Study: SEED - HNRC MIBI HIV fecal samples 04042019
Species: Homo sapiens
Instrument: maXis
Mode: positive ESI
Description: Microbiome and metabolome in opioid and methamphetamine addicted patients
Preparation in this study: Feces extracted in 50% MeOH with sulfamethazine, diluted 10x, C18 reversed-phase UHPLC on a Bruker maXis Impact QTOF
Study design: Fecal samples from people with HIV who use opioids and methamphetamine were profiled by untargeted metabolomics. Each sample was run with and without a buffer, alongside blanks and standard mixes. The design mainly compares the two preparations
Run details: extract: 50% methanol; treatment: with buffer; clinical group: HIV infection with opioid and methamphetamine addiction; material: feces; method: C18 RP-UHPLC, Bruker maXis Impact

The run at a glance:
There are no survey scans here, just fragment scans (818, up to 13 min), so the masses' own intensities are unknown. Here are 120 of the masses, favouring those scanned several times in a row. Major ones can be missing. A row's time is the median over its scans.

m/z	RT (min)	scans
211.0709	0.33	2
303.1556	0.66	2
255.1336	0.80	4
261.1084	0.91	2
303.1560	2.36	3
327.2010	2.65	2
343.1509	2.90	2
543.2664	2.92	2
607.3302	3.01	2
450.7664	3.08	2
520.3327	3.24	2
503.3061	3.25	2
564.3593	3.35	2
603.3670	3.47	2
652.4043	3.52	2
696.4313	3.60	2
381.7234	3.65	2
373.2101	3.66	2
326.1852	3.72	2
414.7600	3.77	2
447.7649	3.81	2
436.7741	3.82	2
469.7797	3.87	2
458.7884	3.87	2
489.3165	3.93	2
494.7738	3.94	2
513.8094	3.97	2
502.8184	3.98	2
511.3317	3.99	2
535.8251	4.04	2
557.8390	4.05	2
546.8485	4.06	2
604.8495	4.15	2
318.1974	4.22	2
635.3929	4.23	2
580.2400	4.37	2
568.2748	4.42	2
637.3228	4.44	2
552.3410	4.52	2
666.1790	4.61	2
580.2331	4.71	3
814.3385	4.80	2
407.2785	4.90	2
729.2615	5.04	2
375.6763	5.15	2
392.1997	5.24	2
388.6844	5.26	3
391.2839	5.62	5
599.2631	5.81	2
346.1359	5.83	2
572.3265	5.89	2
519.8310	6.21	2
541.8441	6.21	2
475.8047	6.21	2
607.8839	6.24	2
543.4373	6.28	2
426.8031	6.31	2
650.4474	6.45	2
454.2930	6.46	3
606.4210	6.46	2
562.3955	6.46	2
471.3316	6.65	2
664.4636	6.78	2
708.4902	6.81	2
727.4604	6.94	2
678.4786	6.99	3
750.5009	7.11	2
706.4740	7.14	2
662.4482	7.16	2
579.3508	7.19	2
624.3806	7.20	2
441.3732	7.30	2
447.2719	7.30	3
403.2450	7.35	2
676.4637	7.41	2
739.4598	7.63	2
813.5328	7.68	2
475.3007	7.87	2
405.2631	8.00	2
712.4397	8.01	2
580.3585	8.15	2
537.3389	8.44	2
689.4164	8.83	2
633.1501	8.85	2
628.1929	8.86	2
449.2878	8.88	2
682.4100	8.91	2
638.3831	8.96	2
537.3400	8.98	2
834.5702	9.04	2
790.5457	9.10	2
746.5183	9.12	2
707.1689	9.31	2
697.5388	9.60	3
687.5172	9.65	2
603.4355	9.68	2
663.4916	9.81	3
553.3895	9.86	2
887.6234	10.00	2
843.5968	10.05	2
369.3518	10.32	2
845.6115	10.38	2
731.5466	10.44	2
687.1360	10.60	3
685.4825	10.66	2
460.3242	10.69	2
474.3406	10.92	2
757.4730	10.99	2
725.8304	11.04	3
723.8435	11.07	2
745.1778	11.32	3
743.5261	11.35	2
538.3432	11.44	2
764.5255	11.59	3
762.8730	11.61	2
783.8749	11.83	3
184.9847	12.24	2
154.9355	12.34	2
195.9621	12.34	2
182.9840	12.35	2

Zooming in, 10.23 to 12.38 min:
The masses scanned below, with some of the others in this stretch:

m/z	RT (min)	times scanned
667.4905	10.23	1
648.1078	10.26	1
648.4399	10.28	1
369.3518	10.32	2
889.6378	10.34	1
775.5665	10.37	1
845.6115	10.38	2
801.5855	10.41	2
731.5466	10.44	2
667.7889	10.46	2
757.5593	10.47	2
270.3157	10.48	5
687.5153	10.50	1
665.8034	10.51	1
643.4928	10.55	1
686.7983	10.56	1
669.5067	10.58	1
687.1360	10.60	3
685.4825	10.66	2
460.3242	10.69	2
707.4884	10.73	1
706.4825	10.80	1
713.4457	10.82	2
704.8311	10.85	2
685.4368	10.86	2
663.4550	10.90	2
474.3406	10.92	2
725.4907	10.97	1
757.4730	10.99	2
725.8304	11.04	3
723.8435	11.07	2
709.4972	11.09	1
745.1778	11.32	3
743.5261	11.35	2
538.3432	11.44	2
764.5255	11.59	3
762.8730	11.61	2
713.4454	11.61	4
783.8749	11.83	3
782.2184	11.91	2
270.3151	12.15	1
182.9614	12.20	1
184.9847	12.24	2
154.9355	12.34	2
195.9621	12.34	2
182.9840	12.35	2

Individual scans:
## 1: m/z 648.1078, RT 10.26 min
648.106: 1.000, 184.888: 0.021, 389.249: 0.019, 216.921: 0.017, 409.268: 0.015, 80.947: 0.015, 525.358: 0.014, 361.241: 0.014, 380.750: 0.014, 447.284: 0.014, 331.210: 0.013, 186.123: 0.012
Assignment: Reads as inorganic or metal-containing ion. This scan alone may not settle the call. Confidence 0.78.

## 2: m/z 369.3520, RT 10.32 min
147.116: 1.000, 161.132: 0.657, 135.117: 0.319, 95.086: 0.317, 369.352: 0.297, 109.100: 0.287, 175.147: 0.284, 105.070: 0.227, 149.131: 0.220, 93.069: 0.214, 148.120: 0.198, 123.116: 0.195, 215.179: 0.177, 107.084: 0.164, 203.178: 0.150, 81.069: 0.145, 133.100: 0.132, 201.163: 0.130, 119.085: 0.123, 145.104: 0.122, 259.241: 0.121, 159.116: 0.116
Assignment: Ion formula C27H45+; adduct and structure open. Confidence 1.00. Class: Steroids and steroid derivatives.
Peak assignments:
369.352 C27H45+ (precursor)
259.241 C19H31+
215.179 C16H23+
203.178 C15H23+
201.163 C15H21+
175.147 C13H19+
161.132 C12H17+
159.116 C12H15+
149.131 C11H17+
147.116 C11H15+
135.117 C10H15+
133.100 C10H13+
123.116 C9H15+
119.085 C9H11+
109.100 C8H13+
107.084 C8H11+
105.070 C8H9+
95.086 C7H11+
93.069 C7H9+
81.069 C6H9+

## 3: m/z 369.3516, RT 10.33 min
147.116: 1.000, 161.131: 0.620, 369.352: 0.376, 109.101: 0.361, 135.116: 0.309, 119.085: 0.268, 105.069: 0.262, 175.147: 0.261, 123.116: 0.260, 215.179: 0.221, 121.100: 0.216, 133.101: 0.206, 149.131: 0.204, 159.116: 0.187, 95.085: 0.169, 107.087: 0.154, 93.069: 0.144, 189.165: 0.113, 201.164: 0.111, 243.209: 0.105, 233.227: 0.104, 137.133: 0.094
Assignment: Ion formula C27H45+; adduct and structure open. Confidence 1.00.
Peak assignments:
369.352 C27H45+ (precursor)
243.209 C18H27+
233.227 C17H29+
215.179 C16H23+
201.164 C15H21+
175.147 C13H19+
161.131 C12H17+
159.116 C12H15+
147.116 C11H15+
135.116 C10H15+
133.101 C10H13+
123.116 C9H15+
119.085 C9H11+
109.101 C8H13+
105.069 C8H9+
95.085 C7H11+
93.069 C7H9+

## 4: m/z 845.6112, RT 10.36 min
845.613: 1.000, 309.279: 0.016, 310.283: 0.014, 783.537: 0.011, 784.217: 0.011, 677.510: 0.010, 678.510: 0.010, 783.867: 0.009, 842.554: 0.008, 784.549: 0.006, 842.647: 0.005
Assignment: Ion formula probably C48H86NaO10+. This ion alone may not settle the call.

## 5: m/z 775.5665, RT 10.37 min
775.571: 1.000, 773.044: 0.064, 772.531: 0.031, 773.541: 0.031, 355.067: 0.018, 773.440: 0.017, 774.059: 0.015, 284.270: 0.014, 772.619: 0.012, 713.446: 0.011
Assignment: Ion formula probably C44H80NaO9+. This ion alone may not settle the call.

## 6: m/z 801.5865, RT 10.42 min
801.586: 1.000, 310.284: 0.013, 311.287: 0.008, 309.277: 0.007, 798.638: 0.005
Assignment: Likely formula C46H82O9 ([M+Na]+, ion C46H82NaO9+). This ion alone may not settle the call. Confidence 0.72.

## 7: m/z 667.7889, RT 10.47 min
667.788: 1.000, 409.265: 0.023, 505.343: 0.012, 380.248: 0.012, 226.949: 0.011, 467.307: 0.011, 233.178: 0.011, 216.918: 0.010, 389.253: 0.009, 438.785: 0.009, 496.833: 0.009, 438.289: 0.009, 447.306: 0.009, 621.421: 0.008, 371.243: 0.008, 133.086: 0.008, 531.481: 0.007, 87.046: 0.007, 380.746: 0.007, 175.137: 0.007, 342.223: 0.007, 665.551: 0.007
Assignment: Reads as inorganic or metal-containing ion. This scan alone may not settle the call. Confidence 0.76.

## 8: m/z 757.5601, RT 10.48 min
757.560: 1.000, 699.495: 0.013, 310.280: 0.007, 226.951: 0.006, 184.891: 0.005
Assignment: Ion formula probably C44H78NaO8+. This ion alone may not settle the call.

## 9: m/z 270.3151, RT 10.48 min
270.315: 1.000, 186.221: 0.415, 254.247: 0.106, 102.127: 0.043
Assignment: Ion formula C18H40N+; adduct and structure open. Confidence 0.93. Class: Organonitrogen compounds.
Peak assignments:
270.315 C18H40N+ (precursor)
186.221 C12H28N+ loss of C6H12
102.127 C6H16N+

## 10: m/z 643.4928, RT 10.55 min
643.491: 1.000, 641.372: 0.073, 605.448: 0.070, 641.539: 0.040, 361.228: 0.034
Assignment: Ion formula probably C38H68NaO6+. This scan alone may not settle the call.

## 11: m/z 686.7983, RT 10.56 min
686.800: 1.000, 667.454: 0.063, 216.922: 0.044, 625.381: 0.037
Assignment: Reads as inorganic or metal-containing ion. This scan alone may not settle the call. Confidence 0.76.

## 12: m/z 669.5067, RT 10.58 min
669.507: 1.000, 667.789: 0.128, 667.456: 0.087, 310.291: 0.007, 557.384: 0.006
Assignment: Reads as inorganic or metal-containing ion. This scan alone may not settle the call. Confidence 0.74.

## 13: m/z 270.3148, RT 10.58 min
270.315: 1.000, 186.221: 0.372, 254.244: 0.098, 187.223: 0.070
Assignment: Ion formula C18H40N+; adduct and structure open. Confidence 0.99. Class: Organonitrogen compounds.
Peak assignments:
270.315 C18H40N+ (precursor)
186.221 C12H28N+ loss of C6H12

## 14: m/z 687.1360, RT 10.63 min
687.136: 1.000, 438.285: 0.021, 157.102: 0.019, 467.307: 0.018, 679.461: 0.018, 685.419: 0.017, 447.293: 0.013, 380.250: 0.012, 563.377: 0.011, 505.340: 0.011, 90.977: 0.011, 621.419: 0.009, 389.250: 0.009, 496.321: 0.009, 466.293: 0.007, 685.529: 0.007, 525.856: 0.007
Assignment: Reads as inorganic or metal-containing ion. This scan alone may not settle the call. Confidence 0.78.

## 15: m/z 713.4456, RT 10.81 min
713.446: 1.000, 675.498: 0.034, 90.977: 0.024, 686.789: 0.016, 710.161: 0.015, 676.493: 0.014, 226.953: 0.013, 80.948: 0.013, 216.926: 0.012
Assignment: Ion formula probably C37H62N4NaO8+. This scan alone may not settle the call.

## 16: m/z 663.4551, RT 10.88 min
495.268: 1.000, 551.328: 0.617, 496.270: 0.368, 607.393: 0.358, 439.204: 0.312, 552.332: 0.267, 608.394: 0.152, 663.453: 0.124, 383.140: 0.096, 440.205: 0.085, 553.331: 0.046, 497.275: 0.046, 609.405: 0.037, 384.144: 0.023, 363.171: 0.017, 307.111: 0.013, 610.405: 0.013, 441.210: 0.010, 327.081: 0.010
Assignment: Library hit: Tris(2,4-di-tert-butylphenyl)phosphate; C42H63O4P; [M+H]+; CC(C)(C)c1ccc(OP(=O)(Oc2ccc(C(C)(C)C)cc2C(C)(C)C)Oc2ccc(C(C)(C)C)cc2C(C)(C)C)c(C(C)(C)C)c1.
Peak assignments:
663.453 C42H64O4P+ (precursor)
551.328 C34H48O4P+
439.204 C26H32O4P+
383.140 C22H24O4P+

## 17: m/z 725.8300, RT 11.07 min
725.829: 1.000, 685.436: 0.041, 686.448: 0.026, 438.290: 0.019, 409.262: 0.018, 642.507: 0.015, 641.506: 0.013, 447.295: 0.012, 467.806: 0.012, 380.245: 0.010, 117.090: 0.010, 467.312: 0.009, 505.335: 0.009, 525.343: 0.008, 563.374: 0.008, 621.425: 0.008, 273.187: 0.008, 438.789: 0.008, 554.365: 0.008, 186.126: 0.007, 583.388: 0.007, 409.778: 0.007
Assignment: No annotation.

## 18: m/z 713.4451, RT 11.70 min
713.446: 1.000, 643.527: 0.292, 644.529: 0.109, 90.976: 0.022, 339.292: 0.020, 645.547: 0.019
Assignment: Ion formula probably C36H66NaO12+. This ion alone may not settle the call.

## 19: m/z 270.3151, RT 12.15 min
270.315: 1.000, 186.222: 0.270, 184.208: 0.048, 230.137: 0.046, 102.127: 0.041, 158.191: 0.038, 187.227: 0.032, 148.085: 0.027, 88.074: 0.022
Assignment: Ion formula C18H40N+; adduct and structure open. Confidence 0.98. Class: Organonitrogen compounds. This scan alone may not settle the call.
Peak assignments:
270.315 C18H40N+ (precursor)
186.222 C12H28N+ loss of C6H12
102.127 C6H16N+

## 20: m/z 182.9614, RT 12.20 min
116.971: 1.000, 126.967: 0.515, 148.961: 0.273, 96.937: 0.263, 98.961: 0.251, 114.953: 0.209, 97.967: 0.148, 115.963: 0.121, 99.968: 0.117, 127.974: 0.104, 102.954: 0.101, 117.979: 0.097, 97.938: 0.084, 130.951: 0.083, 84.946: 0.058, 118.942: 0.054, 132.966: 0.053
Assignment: Reads as inorganic or metal-containing ion. Confidence 0.80.

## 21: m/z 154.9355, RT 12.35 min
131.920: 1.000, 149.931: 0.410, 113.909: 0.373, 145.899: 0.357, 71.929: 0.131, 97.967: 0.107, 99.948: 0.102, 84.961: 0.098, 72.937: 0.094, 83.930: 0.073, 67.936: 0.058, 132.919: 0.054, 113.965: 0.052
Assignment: Reads as inorganic or metal-containing ion. Confidence 0.80.

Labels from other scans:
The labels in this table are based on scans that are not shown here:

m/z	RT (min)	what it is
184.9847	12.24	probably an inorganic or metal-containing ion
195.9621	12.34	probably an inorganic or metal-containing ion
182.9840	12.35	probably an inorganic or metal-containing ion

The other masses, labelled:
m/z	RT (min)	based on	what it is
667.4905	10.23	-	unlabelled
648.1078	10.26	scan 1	probably an inorganic or metal-containing ion
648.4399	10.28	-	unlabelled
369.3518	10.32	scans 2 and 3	C27H45+
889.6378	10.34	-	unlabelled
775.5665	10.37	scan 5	tentatively C44H80NaO9+
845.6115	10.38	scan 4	tentatively C48H86NaO10+
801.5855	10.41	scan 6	probably C46H82O9 [M+Na]+
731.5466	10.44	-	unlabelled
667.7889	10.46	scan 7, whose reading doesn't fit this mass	unlabelled
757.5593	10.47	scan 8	tentatively C44H78NaO8+
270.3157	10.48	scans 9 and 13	C18H40N+
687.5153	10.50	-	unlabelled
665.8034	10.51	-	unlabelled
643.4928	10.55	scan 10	tentatively C38H68NaO6+
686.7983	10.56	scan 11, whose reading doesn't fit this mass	unlabelled
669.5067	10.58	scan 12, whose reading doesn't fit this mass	unlabelled
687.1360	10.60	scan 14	probably an inorganic or metal-containing ion
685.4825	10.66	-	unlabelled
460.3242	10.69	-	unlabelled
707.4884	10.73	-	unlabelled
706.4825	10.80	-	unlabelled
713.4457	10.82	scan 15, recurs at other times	tentatively C37H62N4NaO8+ (perhaps background, or a peak's tail)
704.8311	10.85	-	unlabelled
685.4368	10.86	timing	probably [M+Na]+ of the molecule that gives 663.4550 (putatively Tris(2,4-di-tert-butylphenyl)phosphate), usually a lab contaminant
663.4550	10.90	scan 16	putatively Tris(2,4-di-tert-butylphenyl)phosphate, C42H63O4P [M+H]+, usually a lab contaminant
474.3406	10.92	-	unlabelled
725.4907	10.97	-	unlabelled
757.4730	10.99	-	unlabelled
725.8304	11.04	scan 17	unlabelled
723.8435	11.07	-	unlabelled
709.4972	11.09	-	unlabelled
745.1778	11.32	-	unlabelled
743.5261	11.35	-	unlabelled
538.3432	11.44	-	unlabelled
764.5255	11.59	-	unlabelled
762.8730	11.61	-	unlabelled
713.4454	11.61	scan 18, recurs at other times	tentatively C36H66NaO12+ (perhaps background, or a peak's tail)
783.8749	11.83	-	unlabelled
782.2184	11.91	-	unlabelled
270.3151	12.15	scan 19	probably C18H40N+
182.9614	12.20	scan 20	probably an inorganic or metal-containing ion
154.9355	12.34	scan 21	probably an inorganic or metal-containing ion

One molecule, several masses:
- At 10.90 min, 2 masses probably come from one molecule, putatively Tris(2,4-di-tert-butylphenyl)phosphate (C42H63O4P), usually a lab contaminant: 663.4550 [M+H]+ and 685.4368 [M+Na]+.